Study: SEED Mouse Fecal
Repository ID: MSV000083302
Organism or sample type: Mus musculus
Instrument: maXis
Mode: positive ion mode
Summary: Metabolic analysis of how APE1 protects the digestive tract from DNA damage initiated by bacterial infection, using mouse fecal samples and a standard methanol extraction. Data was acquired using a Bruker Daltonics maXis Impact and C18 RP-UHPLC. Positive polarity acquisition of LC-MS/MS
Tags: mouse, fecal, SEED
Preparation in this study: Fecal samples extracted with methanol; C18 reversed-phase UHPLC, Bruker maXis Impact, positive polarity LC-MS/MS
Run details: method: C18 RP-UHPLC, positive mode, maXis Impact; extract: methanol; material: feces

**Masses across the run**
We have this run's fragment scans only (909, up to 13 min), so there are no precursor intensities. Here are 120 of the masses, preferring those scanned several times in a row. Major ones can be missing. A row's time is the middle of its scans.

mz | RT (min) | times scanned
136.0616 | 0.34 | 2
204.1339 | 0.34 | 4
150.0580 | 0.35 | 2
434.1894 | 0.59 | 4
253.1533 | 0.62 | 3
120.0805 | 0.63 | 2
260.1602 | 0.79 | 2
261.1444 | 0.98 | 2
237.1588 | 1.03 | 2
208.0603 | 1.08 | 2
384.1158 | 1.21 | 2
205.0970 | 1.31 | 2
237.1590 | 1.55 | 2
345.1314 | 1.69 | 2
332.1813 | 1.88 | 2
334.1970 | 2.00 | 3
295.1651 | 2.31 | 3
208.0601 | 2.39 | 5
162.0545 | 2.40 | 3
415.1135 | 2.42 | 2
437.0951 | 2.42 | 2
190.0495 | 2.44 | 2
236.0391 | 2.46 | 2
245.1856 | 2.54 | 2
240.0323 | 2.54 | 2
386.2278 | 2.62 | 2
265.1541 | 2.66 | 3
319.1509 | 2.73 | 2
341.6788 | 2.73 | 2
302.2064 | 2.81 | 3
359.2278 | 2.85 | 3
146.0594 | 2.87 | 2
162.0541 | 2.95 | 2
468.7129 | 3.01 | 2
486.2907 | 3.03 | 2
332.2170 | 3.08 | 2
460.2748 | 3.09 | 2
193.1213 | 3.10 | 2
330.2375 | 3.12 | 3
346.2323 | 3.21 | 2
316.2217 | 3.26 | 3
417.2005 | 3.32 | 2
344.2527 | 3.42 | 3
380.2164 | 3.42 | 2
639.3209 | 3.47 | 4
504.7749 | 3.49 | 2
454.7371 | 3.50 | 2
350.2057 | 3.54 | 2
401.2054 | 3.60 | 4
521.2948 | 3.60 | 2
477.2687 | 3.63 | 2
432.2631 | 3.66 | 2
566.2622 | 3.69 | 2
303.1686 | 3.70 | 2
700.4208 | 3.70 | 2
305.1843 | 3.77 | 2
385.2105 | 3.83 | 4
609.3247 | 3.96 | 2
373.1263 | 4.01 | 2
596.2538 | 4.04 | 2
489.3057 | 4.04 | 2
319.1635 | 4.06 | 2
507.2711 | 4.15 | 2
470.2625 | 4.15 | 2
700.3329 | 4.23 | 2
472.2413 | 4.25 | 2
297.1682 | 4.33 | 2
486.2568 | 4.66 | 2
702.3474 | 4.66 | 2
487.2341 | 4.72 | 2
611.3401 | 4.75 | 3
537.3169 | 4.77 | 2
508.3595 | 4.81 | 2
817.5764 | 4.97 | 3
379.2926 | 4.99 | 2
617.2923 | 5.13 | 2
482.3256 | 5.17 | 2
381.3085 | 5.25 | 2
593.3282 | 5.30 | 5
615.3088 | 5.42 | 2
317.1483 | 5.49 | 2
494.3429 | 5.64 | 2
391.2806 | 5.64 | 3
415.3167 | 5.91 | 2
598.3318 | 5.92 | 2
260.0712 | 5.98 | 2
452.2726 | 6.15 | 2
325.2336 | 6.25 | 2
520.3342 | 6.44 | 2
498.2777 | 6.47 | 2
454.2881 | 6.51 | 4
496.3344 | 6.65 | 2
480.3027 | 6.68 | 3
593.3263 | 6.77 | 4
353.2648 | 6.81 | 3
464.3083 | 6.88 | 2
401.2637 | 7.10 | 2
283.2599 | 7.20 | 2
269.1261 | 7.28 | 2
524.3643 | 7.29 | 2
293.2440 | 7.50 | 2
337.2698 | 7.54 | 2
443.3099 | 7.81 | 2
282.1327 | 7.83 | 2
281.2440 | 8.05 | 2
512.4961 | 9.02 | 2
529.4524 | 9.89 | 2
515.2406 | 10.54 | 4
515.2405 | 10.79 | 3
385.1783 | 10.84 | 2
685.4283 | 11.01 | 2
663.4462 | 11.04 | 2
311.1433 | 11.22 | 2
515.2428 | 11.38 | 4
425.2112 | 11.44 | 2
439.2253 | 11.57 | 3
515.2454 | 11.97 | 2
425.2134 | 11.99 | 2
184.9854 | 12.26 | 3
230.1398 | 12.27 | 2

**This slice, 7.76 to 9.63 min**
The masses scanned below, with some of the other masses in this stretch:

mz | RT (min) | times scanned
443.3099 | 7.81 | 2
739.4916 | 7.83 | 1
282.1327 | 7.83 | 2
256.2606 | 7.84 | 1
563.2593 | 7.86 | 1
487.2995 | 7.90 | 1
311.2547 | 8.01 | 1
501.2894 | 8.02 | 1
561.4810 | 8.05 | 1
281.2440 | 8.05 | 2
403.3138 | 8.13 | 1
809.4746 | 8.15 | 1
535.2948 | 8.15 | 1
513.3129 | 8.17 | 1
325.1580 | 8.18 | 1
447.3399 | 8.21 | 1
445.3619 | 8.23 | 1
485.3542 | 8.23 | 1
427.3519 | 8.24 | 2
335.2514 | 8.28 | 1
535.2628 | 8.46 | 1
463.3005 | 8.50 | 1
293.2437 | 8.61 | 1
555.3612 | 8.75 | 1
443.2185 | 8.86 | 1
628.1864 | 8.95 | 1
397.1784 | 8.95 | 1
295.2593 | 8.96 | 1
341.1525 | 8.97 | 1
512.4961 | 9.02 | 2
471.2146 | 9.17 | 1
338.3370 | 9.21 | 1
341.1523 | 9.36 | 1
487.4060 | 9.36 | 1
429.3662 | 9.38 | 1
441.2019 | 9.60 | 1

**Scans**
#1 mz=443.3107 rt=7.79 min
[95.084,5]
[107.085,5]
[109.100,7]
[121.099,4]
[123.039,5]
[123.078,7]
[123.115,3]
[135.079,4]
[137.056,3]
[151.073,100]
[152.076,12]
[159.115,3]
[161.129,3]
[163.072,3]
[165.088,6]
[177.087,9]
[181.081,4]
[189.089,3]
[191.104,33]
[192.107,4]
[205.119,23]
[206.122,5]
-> Peaks explained: 205.119 C13H17O2+, 191.104 C12H15O2+, 151.073 C9H11O2+, 109.100 C8H13+. Tentatively CC(=CCCC1(C)CCc2c(C)c(O)cc(C)c2O1)CCC=C(C)CCCC(C)C(=O)O or a related isomer (C28H42O4, [M+H]+). Confidence 0.52.
Candidates for C28H42O4 [M+H]+, with the chance of each: CC(=CCCC1(C)CCc2c(C)c(O)cc(C)c2O1)CCC=C(C)CCCC(C)C(=O)O 0.08; COc1cc(C)c2c(c1)CCC(C)(CCC=C(C)CCC=C(C)CCCC(C)C(=O)O)O2 0.08; CC(=CCCC1(C)CCc2cc(O)c(C)c(C)c2O1)CCC=C(C)CCCC(C)C(=O)O (in silico) 0.07; COC(=O)C(C)CCCC(C)=CCCC(C)=CCCC1(C)CCc2cc(O)cc(C)c2O1 0.04; none of these 0.73

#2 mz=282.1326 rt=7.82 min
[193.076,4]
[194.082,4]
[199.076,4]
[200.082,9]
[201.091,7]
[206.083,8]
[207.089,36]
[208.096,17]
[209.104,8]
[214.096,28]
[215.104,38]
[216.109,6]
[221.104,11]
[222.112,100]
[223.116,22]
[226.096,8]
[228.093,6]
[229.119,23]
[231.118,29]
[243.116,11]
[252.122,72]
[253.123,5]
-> Precursor loses CH2O to 252.122, C2H4O2 to 222.112. No formula scored well. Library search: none.

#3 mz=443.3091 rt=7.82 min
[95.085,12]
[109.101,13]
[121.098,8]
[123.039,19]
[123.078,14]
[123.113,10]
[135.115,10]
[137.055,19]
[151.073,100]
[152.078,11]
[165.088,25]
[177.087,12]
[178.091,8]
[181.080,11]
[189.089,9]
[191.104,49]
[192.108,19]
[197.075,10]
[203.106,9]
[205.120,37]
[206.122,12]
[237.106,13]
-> Ion formula probably C28H43O4+. A better scan would help confirm this. Confidence 0.72.
Candidates for C28H42O4 [M+H]+, with the chance of each: CC(=CCCC(C)=CCCC1(C)CCc2cc(O)c(C)c(C)c2O1)CCC=C(CO)CO 0.10; COc1cc(C)c2c(c1)CCC(C)(CCC=C(C)CCC=C(C)CCCC(C)C(=O)O)O2 0.08; CC(=CCCC1(C)CCc2c(C)c(O)cc(C)c2O1)CCC=C(C)CCCC(C)C(=O)O 0.08; Maesol, COc1cc(CCCCCCCCCCCCc2cc(O)c(C)c(OC)c2)cc(O)c1C 0.06; CC(C)=CC(O)C(O)C(C)=CCCC(C)=CCCC1(C)CCc2cc(O)c(C)c(C)c2O1 0.03; none of these 0.65

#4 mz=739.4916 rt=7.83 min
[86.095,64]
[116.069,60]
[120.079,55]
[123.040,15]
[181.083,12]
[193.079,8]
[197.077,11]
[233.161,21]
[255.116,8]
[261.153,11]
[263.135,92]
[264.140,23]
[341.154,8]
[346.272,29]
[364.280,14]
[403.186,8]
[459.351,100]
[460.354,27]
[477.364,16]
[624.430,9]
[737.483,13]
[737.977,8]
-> Peaks explained: 123.040 C2H7N2O4+, 120.079 C8H10N+, 86.095 C5H12N+. C42H67N4O7+; most likely C42H66N4O7 as [M+H]+. No structure assigned. Confidence 0.94. Likely class: Carboxylic acids and derivatives.

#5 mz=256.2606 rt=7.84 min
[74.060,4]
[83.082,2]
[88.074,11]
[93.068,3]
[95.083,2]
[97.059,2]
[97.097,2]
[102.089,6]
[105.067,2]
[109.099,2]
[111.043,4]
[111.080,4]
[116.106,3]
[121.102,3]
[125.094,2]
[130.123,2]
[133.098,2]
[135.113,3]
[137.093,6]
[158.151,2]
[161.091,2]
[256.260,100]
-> Fragments: 111.080 C7H11O+, 102.089 C5H12NO+, 88.074 C4H10NO+, 74.060 C3H8NO+. C16H34NO+; most likely C16H33NO as [M+H]+. No structure assigned. Confidence 0.87.
Candidates for C16H33NO [M+H]+, with the chance of each: Palmitamide, CCCCCCCCCCCCCCCC(N)=O 0.17; none of these 0.83

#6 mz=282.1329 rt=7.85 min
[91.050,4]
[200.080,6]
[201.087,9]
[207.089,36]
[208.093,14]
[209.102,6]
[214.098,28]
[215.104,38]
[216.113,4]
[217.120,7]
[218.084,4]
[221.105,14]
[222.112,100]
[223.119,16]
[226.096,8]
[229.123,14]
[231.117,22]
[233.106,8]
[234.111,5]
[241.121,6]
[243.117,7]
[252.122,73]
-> Precursor loses CH2O to 252.122, C2H4O2 to 222.112. Formula candidates: C14H20NO5+, score 0.75. If C14H20NO5+: fragment formulas: 252.122 C13H18NO4+, 222.112 C12H16NO3+. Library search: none.

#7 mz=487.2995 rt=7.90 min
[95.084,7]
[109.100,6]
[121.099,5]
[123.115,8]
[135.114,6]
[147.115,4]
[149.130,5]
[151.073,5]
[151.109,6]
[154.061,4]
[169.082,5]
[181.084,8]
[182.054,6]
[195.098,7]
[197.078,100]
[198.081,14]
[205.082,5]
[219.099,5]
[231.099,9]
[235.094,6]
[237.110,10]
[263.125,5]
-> Assigned ions: 237.110 C13H17O4+, 231.099 C14H15O3+, 197.078 C10H13O4+, 181.084 C10H13O3+, 123.115 C9H15+, 95.084 C7H11+. Ion formula probably C29H43O6+. Confidence 0.75.

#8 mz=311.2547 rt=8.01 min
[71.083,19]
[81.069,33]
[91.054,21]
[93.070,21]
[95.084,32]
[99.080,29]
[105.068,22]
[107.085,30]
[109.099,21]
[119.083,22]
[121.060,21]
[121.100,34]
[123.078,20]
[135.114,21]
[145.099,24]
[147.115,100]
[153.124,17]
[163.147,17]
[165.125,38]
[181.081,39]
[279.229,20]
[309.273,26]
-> Precursor loses CH4O to 279.229. Peaks explained: 165.125 C11H17O+, 147.115 C11H15+, 121.100 C9H13+. Tentatively the lipid FA 18:2;O methyl ester (C19H34O3, [M+H]+). Confidence 0.53.

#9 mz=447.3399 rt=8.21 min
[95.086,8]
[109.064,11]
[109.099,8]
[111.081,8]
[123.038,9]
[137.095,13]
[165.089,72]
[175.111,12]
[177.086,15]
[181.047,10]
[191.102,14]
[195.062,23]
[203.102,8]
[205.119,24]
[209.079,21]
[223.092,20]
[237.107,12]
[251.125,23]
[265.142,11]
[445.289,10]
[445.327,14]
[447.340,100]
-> Ion formula probably C26H48NaO4+. A better scan would help confirm this. Confidence 0.81.
Candidates for C26H48O4 [M+Na]+, with the chance of each: DINCH, CC(C)CCCCCCOC(=O)C1CCCCC1C(=O)OCCCCCCC(C)C 0.17; none of these 0.83

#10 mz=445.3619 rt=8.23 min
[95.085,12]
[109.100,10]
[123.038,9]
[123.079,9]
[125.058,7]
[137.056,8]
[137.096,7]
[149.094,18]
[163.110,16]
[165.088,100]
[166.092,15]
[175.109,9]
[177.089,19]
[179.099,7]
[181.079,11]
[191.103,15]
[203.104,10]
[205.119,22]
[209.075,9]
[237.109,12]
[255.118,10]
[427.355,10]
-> Precursor loses H2O to 427.355. Composition C29H49O3+; not identified further. A better scan would help confirm this. Much of the strong signal is not assigned to this ion.

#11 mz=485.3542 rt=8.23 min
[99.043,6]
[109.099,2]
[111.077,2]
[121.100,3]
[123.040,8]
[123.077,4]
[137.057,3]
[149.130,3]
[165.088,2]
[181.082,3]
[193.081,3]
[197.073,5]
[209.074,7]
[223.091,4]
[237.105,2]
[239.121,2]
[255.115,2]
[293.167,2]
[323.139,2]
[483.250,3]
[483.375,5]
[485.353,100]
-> C29H50NaO4+; most likely C29H50O4 as [M+Na]+. No structure assigned. Another ion of the same compound would help confirm this. Confidence 0.77.

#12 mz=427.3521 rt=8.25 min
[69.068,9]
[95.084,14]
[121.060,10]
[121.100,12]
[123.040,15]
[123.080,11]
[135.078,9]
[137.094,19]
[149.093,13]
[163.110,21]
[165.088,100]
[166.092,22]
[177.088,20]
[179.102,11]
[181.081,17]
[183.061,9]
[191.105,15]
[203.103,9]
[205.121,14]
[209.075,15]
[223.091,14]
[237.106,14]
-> C29H47O2+; most likely C29H46O2 as [M+H]+. No structure assigned. A better scan would help confirm this. Confidence 0.72.
Candidates for C29H46O2 [M+H]+, with the chance of each: CC(C)=CCCC(C)=CCCC(C)CCCC1(C)CCc2c(C)c(O)c(C)c(C)c2O1 0.10; Cc1c(C)c2c(c(C)c1O)CCC(C)(CCCC(C)CC=CC(C)C=CCC(C)C)O2 0.03; none of these 0.87

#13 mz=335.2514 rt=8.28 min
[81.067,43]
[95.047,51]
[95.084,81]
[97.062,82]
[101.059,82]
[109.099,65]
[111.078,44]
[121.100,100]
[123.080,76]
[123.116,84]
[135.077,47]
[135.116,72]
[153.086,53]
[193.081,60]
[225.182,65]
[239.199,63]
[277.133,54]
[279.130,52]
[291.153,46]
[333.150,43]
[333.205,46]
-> Ion formula probably C19H36NaO3+. Another ion of the same compound would help confirm this. Confidence 0.82.

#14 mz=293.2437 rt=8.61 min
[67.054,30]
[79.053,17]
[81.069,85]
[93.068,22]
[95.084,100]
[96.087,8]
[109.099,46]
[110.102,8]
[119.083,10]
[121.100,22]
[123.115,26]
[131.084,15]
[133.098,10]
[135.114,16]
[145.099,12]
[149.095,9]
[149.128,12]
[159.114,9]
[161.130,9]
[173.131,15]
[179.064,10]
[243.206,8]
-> Peaks explained: 95.084 C7H11+, 81.069 C6H9+. Tentatively the lipid FA 18:3 methyl ester (C19H32O2, [M+H]+). Confidence 0.82.

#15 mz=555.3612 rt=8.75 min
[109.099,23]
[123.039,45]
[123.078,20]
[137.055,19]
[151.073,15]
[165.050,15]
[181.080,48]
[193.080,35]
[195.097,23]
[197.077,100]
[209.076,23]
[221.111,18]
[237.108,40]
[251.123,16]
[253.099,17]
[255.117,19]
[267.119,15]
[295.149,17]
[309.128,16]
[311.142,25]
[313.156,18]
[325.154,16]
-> No formula scored well. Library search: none.

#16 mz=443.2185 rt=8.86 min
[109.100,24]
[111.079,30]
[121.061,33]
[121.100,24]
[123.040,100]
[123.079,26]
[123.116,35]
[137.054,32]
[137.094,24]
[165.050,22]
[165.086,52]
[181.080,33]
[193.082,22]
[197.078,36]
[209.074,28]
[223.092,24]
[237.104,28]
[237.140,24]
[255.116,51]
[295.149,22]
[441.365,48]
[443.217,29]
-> Ion formula probably C20H36NaO9+. A better scan would help confirm this. Confidence 0.62.

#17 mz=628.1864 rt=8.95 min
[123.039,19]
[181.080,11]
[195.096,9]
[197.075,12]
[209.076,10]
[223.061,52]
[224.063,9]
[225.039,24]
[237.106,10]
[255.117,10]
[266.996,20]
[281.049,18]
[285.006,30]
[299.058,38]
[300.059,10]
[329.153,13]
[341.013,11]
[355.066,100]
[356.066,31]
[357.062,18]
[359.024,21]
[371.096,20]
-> No formula scored well. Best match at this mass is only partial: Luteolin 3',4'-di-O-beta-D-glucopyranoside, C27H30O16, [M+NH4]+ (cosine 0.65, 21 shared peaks).

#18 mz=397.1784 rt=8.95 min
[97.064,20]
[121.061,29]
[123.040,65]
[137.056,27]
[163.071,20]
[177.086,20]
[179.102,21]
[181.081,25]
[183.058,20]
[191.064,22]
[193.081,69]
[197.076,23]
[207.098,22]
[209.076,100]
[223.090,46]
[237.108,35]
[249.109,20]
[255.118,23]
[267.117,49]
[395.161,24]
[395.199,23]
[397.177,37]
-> No formula scored well. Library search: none.

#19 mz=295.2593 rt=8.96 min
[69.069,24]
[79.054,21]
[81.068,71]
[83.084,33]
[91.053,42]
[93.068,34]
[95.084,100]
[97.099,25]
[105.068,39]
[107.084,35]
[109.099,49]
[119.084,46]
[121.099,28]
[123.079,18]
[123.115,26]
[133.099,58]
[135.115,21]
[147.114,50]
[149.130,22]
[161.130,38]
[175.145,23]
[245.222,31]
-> Assigned ions: 147.114 C11H15+, 133.099 C10H13+, 95.084 C7H11+, 81.068 C6H9+. Likely the lipid FA 18:2 methyl ester (C19H34O2, [M+H]+). Confidence 0.79.

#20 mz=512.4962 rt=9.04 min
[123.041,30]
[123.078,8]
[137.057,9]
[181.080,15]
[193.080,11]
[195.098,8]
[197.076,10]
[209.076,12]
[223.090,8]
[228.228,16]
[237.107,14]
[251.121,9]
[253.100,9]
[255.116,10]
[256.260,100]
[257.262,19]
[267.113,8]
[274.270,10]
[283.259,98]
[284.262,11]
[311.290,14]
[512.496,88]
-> Assigned product ions: 311.290 C20H39O2+, 283.259 C18H35O2+, 274.270 C16H36NO2+, 256.260 C16H34NO+. Ion formula probably C32H66NO3+. Confidence 0.65.

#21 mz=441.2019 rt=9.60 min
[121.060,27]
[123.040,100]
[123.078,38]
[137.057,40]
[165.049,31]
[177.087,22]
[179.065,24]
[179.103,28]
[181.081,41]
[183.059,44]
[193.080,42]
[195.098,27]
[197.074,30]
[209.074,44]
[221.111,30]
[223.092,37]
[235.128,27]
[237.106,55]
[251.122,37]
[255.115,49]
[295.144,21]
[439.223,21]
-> Precursor loses C6H10O4 to 295.144. Ion formula probably C20H34NaO9+. A better scan would help confirm this. Confidence 0.60.

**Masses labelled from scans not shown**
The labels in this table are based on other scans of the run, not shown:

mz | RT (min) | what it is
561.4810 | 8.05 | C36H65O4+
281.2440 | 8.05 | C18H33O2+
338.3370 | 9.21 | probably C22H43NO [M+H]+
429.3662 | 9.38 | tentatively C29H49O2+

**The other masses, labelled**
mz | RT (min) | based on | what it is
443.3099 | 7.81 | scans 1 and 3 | tentatively CC(=CCCC1(C)CCc2c(C)c(O)cc(C)c2O1)CCC=C(C)CCCC(C)C(=O)O or an isomer, C28H42O4 [M+H]+
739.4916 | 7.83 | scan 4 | probably C42H66N4O7 [M+H]+
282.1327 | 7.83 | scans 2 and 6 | unassigned
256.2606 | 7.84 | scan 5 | probably C16H33NO [M+H]+
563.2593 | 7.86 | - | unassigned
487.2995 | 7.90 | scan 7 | tentatively C29H43O6+
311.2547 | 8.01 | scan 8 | tentatively FA 18:2;O methyl ester, C19H34O3 [M+H]+
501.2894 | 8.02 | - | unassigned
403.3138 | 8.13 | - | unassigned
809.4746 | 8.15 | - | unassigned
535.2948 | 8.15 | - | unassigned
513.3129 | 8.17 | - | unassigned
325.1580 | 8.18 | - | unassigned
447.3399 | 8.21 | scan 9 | tentatively C26H48NaO4+
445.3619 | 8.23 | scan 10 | probably C29H49O3+ (the spectrum may be mixed)
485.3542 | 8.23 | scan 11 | probably C29H50O4 [M+Na]+
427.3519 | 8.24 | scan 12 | probably C29H46O2 [M+H]+
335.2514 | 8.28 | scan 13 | tentatively C19H36NaO3+
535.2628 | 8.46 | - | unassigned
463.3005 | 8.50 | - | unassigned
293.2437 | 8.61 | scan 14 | tentatively FA 18:3 methyl ester, C19H32O2 [M+H]+
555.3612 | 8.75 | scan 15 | unassigned
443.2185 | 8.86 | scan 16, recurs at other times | tentatively C20H36NaO9+ (perhaps background, or a peak's tail)
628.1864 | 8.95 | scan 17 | unassigned
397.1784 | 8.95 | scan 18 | unassigned
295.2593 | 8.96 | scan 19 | likely FA 18:2 methyl ester, C19H34O2 [M+H]+
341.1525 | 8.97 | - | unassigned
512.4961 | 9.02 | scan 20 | tentatively C32H66NO3+
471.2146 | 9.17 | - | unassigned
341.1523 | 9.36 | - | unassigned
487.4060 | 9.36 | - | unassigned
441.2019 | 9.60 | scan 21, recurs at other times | tentatively C20H34NaO9+ (perhaps background, or a peak's tail)